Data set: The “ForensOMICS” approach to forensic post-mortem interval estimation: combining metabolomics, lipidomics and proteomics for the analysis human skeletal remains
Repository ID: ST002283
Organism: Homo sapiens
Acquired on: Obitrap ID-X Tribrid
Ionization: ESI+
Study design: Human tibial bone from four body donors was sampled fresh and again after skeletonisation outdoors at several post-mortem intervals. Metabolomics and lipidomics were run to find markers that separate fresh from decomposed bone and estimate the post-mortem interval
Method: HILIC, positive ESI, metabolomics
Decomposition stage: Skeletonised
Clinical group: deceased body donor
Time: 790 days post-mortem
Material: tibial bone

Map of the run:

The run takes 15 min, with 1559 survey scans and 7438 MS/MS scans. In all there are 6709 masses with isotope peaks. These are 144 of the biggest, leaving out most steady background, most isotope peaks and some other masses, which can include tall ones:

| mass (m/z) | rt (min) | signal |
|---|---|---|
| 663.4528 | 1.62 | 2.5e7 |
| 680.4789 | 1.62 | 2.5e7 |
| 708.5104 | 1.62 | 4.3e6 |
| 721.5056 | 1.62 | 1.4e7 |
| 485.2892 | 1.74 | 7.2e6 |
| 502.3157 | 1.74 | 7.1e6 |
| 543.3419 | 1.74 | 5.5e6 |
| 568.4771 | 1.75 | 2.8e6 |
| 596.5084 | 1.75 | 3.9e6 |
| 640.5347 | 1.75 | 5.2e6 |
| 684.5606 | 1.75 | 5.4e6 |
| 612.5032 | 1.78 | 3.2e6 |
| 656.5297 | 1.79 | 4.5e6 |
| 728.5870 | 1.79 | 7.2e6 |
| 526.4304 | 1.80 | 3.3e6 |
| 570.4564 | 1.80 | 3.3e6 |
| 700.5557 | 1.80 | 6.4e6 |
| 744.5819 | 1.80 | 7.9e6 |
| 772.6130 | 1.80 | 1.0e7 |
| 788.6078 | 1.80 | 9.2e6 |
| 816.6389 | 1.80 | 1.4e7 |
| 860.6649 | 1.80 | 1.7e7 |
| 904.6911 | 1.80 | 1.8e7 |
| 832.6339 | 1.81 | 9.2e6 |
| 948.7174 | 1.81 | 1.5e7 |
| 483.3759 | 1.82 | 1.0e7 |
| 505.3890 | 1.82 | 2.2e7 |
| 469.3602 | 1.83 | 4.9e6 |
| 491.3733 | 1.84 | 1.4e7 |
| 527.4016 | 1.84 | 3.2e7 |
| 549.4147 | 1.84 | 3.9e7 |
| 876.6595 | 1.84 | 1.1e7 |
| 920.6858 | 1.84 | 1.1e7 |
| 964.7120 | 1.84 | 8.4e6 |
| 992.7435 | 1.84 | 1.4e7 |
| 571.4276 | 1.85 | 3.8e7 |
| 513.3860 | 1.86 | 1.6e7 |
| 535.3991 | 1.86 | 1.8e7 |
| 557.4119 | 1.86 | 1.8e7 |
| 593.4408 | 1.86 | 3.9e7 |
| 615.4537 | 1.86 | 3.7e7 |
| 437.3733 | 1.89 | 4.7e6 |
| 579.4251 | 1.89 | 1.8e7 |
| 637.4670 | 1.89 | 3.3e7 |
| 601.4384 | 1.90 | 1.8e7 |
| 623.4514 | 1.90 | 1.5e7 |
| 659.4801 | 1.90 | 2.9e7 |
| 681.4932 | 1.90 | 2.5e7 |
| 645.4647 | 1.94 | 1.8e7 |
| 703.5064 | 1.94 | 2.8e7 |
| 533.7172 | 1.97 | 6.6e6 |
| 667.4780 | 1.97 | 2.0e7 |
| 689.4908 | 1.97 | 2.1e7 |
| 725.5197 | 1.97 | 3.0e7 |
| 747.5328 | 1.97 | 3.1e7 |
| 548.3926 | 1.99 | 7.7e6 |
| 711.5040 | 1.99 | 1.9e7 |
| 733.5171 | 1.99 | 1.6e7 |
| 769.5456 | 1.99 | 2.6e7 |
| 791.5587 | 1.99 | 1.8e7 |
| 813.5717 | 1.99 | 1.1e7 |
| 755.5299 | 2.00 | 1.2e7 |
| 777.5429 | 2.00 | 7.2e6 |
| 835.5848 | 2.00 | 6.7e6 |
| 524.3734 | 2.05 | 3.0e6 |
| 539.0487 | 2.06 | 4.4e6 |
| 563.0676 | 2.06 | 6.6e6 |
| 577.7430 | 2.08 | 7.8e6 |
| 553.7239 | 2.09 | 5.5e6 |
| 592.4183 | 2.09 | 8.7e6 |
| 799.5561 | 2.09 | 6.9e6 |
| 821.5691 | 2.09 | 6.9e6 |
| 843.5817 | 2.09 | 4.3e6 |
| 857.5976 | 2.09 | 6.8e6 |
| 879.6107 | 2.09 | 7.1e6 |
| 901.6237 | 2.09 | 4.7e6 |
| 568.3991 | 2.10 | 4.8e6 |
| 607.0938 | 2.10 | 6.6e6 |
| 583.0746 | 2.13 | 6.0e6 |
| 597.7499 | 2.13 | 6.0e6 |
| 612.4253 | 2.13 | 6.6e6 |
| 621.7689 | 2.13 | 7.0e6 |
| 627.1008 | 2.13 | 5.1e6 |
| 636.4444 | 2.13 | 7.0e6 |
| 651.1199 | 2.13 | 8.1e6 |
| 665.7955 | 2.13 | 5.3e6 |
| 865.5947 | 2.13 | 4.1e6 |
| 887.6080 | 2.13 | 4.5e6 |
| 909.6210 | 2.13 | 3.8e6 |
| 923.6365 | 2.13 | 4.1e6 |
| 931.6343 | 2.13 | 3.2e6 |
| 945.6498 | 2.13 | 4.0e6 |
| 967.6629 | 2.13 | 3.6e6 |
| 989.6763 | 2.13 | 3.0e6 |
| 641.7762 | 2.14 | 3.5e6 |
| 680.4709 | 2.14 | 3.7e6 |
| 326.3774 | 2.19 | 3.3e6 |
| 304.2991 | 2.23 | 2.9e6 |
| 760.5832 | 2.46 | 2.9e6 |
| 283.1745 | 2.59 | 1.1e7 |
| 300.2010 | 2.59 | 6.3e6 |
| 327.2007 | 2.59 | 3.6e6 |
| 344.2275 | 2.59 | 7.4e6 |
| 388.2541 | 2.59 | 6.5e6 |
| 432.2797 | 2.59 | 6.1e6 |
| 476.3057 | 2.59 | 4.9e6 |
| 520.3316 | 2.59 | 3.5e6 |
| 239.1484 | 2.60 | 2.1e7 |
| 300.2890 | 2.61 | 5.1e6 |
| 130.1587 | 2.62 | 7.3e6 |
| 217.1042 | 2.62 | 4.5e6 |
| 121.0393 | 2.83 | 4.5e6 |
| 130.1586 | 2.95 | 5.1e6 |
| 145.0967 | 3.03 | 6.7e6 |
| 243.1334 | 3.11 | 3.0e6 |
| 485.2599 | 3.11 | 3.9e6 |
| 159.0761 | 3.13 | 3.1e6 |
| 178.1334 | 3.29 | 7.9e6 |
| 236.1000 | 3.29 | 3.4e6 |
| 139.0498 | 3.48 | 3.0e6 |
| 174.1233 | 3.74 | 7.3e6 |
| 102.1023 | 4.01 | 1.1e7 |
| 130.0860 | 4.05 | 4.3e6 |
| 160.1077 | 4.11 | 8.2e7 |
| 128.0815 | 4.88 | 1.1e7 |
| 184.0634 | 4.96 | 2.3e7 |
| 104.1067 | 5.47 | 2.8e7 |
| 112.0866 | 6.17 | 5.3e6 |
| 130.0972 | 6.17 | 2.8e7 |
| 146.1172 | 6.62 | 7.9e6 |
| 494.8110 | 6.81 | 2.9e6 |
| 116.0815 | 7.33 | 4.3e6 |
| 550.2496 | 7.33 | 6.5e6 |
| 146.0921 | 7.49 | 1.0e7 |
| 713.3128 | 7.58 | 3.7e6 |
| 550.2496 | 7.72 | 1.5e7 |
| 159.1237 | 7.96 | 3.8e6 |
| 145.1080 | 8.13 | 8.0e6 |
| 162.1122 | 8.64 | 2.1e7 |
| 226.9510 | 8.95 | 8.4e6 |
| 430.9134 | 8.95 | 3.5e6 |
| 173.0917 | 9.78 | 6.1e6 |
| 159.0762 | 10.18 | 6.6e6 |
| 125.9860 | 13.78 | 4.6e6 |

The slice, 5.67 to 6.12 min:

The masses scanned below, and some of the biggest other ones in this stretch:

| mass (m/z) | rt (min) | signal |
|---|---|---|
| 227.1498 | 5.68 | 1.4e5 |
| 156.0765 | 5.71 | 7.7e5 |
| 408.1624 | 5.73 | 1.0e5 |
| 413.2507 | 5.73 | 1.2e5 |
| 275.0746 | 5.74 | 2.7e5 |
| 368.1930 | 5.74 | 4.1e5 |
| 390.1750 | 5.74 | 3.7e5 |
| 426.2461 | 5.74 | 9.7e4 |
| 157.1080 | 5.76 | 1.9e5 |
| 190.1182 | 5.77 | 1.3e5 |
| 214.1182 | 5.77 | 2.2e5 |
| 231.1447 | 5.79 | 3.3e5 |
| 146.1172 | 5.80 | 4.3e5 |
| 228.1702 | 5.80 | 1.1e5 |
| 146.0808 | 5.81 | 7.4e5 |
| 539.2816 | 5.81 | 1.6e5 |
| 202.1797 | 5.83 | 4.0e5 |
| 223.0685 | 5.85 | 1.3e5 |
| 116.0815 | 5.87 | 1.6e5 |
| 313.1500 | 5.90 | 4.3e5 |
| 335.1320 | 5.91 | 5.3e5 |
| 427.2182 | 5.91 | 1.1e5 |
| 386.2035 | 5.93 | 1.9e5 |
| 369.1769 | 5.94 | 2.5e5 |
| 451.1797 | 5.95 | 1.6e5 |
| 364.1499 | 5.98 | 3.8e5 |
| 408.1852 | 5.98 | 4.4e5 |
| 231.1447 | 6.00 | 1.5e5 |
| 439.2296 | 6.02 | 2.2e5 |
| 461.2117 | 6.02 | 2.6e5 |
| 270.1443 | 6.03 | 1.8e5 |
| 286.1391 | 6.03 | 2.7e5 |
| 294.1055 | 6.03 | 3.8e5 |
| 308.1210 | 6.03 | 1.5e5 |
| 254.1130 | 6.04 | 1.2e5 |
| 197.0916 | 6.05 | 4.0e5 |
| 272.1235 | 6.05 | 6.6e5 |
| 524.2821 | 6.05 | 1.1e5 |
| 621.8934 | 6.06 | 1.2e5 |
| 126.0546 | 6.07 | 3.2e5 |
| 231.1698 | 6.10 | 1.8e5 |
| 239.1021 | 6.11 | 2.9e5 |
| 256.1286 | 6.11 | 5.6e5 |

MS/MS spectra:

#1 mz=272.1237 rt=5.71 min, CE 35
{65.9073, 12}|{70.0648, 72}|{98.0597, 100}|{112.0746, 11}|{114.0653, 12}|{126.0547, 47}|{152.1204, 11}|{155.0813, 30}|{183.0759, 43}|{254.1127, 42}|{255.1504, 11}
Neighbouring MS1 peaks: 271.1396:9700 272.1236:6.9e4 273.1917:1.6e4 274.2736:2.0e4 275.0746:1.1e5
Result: Likely formula C11H17N3O5 ([M+H]+, ion C11H18N3O5+). Likely class: Carboxylic acids and derivatives.
Peak formulas, by exact mass: 254.1127 C11H16N3O4+ (H2O lost) | 183.0759 C8H11N2O3+ (C3H7NO2 lost) | 155.0813 C7H11N2O2+ | 126.0547 C6H8NO2+ | 114.0653 C4H8N3O+ | 112.0746 C6H10NO+ | 98.0597 C5H8NO+ | 70.0648 C4H8N+
Possible structures for C11H17N3O5 [M+H]+ (probability): CC(NC(=O)C1CCCN1C=O)C(=O)NCC(=O)O (in silico): 21% | other: 79%

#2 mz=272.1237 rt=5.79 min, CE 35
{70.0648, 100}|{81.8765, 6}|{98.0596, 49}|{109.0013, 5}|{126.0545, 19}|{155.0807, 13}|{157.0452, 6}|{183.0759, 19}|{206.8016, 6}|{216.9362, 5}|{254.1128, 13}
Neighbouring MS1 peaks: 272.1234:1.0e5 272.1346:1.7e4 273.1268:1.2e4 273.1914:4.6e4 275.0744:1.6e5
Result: Likely formula C11H17N3O5 ([M+H]+, ion C11H18N3O5+).
Peak formulas, by exact mass: 254.1128 C11H16N3O4+ (H2O lost) | 183.0759 C8H11N2O3+ (C3H7NO2 lost) | 155.0807 C7H11N2O2+ | 126.0545 C6H8NO2+ | 98.0596 C5H8NO+ | 70.0648 C4H8N+
Possible structures for C11H17N3O5 [M+H]+ (probability): CC(NC(=O)C1CCCN1C=O)C(=O)NCC(=O)O (in silico): 21% | other: 79%

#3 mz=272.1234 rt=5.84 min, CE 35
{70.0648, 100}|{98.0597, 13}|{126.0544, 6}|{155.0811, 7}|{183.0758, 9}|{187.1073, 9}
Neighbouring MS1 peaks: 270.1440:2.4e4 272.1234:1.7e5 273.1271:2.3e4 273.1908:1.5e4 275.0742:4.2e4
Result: Likely formula C11H17N3O5 ([M+H]+, ion C11H18N3O5+).
Peak formulas, by exact mass: 187.1073 C8H15N2O3+ (C3H3NO2 lost) | 183.0758 C8H11N2O3+ (C3H7NO2 lost) | 155.0811 C7H11N2O2+ | 126.0544 C6H8NO2+ | 98.0597 C5H8NO+ | 70.0648 C4H8N+
Possible structures for C11H17N3O5 [M+H]+ (probability): CC(NC(=O)C1CCCN1C(=O)CNC=O)C(=O)O (in silico): 15% | CC(NC(=O)CNC(=O)C1CCCN1C=O)C(=O)O (in silico): 5% | other: 80%

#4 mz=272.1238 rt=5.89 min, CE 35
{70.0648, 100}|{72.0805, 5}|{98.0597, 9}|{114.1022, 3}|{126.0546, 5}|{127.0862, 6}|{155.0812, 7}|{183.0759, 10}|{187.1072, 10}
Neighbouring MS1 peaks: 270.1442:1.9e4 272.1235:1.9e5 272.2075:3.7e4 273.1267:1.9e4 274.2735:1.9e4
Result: Likely formula C11H17N3O5 ([M+H]+, ion C11H18N3O5+). Likely class: Carboxylic acids and derivatives.
Peak formulas, by exact mass: 187.1072 C8H15N2O3+ (C3H3NO2 lost) | 183.0759 C8H11N2O3+ (C3H7NO2 lost) | 155.0812 C7H11N2O2+ | 127.0862 C6H11N2O+ | 126.0546 C6H8NO2+ | 98.0597 C5H8NO+ | 72.0805 C4H10N+ | 70.0648 C4H8N+
Possible structures for C11H17N3O5 [M+H]+ (probability): CC(NC(=O)C1CCCN1C(=O)CNC=O)C(=O)O (in silico): 15% | CC(NC(=O)CNC(=O)C1CCCN1C=O)C(=O)O (in silico): 5% | other: 80%

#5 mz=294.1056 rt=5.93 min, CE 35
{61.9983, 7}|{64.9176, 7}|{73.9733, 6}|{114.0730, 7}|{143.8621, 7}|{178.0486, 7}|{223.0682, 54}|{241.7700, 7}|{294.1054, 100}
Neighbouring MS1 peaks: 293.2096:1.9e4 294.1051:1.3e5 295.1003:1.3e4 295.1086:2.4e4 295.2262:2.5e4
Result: This mass peaks at the same time as that of scan 1, and the two masses fit one molecule, C11H17N3O5, as [M+H]+ there and [M+Na]+ here. So this ion is probably C11H17N3NaO5+.
Peak formulas, by exact mass: 294.1054 precursor | 223.0682 C8H12N2NaO4+ (C3H5NO lost) | 178.0486 C9H8NO3+

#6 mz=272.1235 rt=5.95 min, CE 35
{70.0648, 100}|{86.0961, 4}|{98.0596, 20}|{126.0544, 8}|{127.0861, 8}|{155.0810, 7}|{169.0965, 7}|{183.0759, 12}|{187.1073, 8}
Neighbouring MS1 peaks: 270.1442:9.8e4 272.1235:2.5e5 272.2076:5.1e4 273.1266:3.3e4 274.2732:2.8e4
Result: Likely formula C11H17N3O5 ([M+H]+, ion C11H18N3O5+).
Peak formulas, by exact mass: 187.1073 C8H15N2O3+ (C3H3NO2 lost) | 183.0759 C8H11N2O3+ (C3H7NO2 lost) | 169.0965 C8H13N2O2+ | 155.0810 C7H11N2O2+ | 127.0861 C6H11N2O+ | 126.0544 C6H8NO2+ | 98.0596 C5H8NO+ | 86.0961 C5H12N+ | 70.0648 C4H8N+
Possible structures for C11H17N3O5 [M+H]+ (probability): CC(NC(=O)C1CCCN1C(=O)CNC=O)C(=O)O (in silico): 15% | CC(NC(=O)CNC(=O)C1CCCN1C=O)C(=O)O (in silico): 5% | other: 80%

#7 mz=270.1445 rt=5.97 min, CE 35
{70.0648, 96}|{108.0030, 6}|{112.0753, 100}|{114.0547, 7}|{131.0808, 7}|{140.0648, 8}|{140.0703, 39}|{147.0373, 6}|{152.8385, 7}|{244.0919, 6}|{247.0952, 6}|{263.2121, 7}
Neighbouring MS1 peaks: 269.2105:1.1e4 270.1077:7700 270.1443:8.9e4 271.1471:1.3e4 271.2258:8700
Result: Ion formula C12H20N3O4+; adduct and structure open. Likely class: Carboxylic acids and derivatives.
Peak formulas, by exact mass: 140.0703 C7H10NO2+ | 131.0808 C5H11N2O2+ | 114.0547 C5H8NO2+ | 112.0753 C6H10NO+ | 70.0648 C4H8N+

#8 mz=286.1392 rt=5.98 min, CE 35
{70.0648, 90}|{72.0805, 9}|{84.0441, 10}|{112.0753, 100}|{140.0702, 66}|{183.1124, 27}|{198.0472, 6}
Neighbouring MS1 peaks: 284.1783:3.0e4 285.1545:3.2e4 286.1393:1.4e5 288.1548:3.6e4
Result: Likely formula C12H19N3O5 ([M+H]+, ion C12H20N3O5+). Likely class: Carboxylic acids and derivatives.
Peak formulas, by exact mass: 183.1124 C9H15N2O2+ | 140.0702 C7H10NO2+ | 112.0753 C6H10NO+ | 84.0441 C4H6NO+ | 72.0805 C4H10N+ | 70.0648 C4H8N+
Possible structures for C12H19N3O5 [M+H]+ (probability): CC(=O)N1CCCC1C(=O)NC(CCC(N)=O)C(=O)O (in silico): 15% | other: 85%

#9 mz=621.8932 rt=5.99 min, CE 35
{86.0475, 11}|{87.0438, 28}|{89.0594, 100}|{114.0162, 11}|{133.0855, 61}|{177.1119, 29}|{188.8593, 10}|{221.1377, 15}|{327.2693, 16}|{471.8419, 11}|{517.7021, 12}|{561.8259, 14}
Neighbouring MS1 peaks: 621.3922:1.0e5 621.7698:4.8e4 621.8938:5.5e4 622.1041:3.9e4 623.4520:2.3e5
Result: No confident formula. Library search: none. The spectrum may be mixed.

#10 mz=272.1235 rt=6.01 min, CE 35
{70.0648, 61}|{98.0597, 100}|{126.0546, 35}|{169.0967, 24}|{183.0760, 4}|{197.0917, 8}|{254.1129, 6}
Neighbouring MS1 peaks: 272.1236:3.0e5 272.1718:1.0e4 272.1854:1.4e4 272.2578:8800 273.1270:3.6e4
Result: Likely formula C11H17N3O5 ([M+H]+, ion C11H18N3O5+). Likely class: Carboxylic acids and derivatives.
Peak formulas, by exact mass: 254.1129 C11H16N3O4+ (H2O lost) | 197.0917 C9H13N2O3+ (C2H5NO2 lost) | 169.0967 C8H13N2O2+ | 126.0546 C6H8NO2+ | 98.0597 C5H8NO+ | 70.0648 C4H8N+
Possible structures for C11H17N3O5 [M+H]+ (probability): CC(NC(=O)C1CCCN1C=O)C(=O)NCC(=O)O (in silico): 21% | other: 79%

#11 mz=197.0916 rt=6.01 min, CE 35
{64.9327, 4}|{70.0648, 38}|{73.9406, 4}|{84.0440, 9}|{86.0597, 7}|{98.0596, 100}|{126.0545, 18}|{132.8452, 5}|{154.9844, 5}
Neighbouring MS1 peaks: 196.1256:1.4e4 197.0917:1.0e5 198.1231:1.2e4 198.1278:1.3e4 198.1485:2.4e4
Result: Ion formula C9H13N2O3+; adduct and structure open.
Peak formulas, by exact mass: 126.0545 C6H8NO2+ (C3H5NO lost) | 98.0596 C5H8NO+ (C4H5NO2 lost) | 86.0597 C4H8NO+ | 84.0440 C4H6NO+ | 70.0648 C4H8N+

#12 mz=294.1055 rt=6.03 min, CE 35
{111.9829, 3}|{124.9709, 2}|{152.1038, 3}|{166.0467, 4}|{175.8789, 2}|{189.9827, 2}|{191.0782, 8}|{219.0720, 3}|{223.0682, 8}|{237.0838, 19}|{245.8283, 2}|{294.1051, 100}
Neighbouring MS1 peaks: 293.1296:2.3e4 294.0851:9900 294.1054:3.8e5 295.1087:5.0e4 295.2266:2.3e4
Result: This mass peaks at the same time as that of scan 1, and together they fit one molecule, C11H17N3O5, as [M+H]+ there and [M+Na]+ here. So this ion is probably C11H17N3NaO5+.
Peak formulas, by exact mass: 294.1051 precursor | 237.0838 C9H14N2NaO4+ (C2H3NO lost) | 223.0682 C8H12N2NaO4+ (C3H5NO lost) | 191.0782 C8H12N2NaO2+ | 166.0467 C6H9NNaO3+ | 152.1038 C7H15NNaO+

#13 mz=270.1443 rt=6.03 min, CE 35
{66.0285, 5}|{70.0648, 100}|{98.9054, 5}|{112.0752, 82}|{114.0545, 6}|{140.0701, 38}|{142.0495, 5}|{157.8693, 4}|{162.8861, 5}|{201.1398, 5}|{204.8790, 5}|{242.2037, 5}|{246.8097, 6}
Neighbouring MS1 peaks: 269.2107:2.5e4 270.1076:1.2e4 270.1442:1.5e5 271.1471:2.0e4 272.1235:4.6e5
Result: Ion formula C12H20N3O4+; adduct and structure open. Likely class: Carboxylic acids and derivatives.
Peak formulas, by exact mass: 142.0495 C6H8NO3+ | 140.0701 C7H10NO2+ | 114.0545 C5H8NO2+ | 112.0752 C6H10NO+ | 70.0648 C4H8N+

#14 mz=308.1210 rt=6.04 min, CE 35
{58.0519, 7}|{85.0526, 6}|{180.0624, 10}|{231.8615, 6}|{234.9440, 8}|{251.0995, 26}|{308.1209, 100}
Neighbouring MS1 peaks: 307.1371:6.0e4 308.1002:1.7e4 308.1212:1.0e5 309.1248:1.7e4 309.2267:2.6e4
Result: Likely formula C12H19N3O5 ([M+Na]+, ion C12H19N3NaO5+). Likely class: Carboxylic acids and derivatives. This ion alone may not settle the call.
Peak formulas, by exact mass: 308.1209 precursor | 251.0995 C10H16N2NaO4+ (C2H3NO lost) | 180.0624 C7H11NNaO3+

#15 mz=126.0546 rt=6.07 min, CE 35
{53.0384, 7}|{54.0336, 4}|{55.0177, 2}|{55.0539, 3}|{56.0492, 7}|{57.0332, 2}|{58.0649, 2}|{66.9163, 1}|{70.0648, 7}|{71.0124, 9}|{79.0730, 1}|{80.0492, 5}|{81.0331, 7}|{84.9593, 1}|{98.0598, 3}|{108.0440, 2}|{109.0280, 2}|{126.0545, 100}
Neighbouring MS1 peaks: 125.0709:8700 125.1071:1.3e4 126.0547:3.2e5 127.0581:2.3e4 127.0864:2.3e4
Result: Ion formula C6H8NO2+; adduct and structure open.
Peak formulas, by exact mass: 126.0545 precursor | 109.0280 C6H5O2+ (NH3 lost) | 108.0440 C6H6NO+ (H2O lost) | 98.0598 C5H8NO+ (CO lost) | 81.0331 C5H5O+ (CH3NO lost) | 80.0492 C5H6N+ (CH2O2 lost) | 71.0124 C3H3O2+ (C3H5N lost) | 70.0648 C4H8N+ (C2O2 lost) | 57.0332 C3H5O+ (C3H3NO lost) | 56.0492 C3H6N+ (C3H2O2 lost) | 55.0539 C4H7+ (C2HNO2 lost) | 55.0177 C3H3O+ (C3H5NO lost) | 54.0336 C3H4N+ (C3H4O2 lost) | 53.0384 C4H5+ (C2H3NO2 lost)

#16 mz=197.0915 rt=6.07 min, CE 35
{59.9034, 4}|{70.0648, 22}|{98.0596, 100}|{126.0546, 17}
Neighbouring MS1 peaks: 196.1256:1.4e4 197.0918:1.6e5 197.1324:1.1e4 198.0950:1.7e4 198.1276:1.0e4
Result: Ion formula C9H13N2O3+; adduct and structure open.
Peak formulas, by exact mass: 126.0546 C6H8NO2+ (C3H5NO lost) | 98.0596 C5H8NO+ (C4H5NO2 lost) | 70.0648 C4H8N+
Possible structures for C9H14N2O4 [M+H-H2O]+ (probability): 2-[[2-(2-oxopyrrolidin-1-yl)acetyl]amino]propanoic acid, CC(NC(=O)CN1CCCC1=O)C(=O)O: 23% | other: 77%

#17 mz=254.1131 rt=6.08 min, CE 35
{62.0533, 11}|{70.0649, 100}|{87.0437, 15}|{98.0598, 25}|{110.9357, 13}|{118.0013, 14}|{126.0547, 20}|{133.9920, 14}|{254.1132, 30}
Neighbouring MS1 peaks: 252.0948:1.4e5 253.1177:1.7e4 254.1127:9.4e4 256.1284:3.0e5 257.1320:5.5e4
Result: Ion formula C11H16N3O4+; adduct and structure open.
Peak formulas, by exact mass: 254.1132 precursor | 126.0547 C6H8NO2+ | 98.0598 C5H8NO+ | 87.0437 C4H7O2+ | 70.0649 C4H8N+

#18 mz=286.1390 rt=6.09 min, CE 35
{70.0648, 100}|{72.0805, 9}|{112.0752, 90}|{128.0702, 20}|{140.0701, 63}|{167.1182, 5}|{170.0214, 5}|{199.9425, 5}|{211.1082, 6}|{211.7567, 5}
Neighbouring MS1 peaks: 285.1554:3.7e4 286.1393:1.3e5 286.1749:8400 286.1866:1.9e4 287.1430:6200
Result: Likely formula C12H19N3O5 ([M+H]+, ion C12H20N3O5+). Likely class: Carboxylic acids and derivatives.
Peak formulas, by exact mass: 167.1182 C9H15N2O+ | 140.0701 C7H10NO2+ | 128.0702 C6H10NO2+ | 112.0752 C6H10NO+ | 72.0805 C4H10N+ | 70.0648 C4H8N+
Possible structures for C12H19N3O5 [M+H]+ (probability): CC(=O)N1CCCC1C(=O)NC(CCC(N)=O)C(=O)O (in silico): 15% | other: 85%

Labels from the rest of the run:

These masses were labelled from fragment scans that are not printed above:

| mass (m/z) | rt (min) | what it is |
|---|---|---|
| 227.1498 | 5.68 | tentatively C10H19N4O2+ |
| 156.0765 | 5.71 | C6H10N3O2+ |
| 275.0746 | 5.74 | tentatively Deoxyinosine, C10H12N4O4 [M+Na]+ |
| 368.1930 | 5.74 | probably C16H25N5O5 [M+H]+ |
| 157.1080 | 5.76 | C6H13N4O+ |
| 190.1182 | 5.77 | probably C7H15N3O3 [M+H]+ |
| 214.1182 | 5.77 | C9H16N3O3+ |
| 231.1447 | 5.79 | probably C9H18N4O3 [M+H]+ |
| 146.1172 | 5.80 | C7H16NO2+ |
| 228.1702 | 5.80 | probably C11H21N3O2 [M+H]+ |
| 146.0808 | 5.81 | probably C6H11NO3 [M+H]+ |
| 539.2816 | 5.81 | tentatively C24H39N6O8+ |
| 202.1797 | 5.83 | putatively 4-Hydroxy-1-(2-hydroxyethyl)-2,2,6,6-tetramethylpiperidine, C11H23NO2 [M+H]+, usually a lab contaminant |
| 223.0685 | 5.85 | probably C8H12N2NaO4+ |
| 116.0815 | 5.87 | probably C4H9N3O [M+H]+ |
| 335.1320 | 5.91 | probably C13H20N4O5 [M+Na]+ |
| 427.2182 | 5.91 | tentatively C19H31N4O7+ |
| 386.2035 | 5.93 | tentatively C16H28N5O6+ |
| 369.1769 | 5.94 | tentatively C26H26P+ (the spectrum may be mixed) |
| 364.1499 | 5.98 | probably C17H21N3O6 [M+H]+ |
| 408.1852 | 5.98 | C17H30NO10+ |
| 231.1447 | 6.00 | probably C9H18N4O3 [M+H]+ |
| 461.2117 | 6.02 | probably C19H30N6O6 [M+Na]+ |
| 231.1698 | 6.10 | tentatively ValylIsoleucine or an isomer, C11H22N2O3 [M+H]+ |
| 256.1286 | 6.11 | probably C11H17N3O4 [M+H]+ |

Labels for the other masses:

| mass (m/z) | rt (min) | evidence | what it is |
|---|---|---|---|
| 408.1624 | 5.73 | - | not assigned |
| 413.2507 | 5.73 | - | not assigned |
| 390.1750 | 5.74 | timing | probably [M+Na]+ of the molecule that gives 368.1930 (C16H25N5O5) |
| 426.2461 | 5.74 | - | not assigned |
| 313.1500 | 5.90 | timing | probably [M+H]+ of the molecule that gives 335.1320 (C13H20N4O5) |
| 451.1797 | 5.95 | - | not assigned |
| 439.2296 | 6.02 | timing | probably [M+H]+ of the molecule that gives 461.2117 (C19H30N6O6) |
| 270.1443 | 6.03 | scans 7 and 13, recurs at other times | C12H20N3O4+ (perhaps background, or a peak's tail) |
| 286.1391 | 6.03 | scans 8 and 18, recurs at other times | probably C12H19N3O5 [M+H]+ (perhaps background, or a peak's tail) |
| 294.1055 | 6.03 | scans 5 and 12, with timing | probably [M+Na]+ of the molecule that gives 272.1235 (C11H17N3O5) |
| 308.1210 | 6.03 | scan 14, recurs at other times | probably C12H19N3O5 [M+Na]+ (perhaps background, or a peak's tail) |
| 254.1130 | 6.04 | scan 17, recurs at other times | C11H16N3O4+ (perhaps background, or a peak's tail) |
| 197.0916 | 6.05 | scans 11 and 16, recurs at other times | C9H13N2O3+ (perhaps background, or a peak's tail) |
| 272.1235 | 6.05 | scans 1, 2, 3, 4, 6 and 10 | probably C11H17N3O5 [M+H]+ |
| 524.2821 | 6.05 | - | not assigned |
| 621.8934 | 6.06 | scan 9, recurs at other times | not assigned (perhaps background, or a peak's tail) |
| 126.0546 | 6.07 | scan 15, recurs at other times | C6H8NO2+ (perhaps background, or a peak's tail) |
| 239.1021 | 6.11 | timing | probably [M+H-NH3]+ of the molecule that gives 256.1286 (C11H17N3O4) |

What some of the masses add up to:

- At 5.74 min, 2 masses probably come from one molecule, C16H25N5O5: 368.1930 [M+H]+ and 390.1750 [M+Na]+.
- At 5.91 min, 2 masses probably come from one molecule, C13H20N4O5: 335.1320 [M+Na]+ and 313.1500 [M+H]+.
- At 6.02 min, 2 masses probably come from one molecule, C19H30N6O6: 461.2117 [M+Na]+ and 439.2296 [M+H]+.
- At 6.05 min, 2 masses probably come from one molecule, C11H17N3O5: 272.1235 [M+H]+ and 294.1055 [M+Na]+.
- At 6.11 min, 2 masses probably come from one molecule, C11H17N3O4: 256.1286 [M+H]+ and 239.1021 [M+H-NH3]+.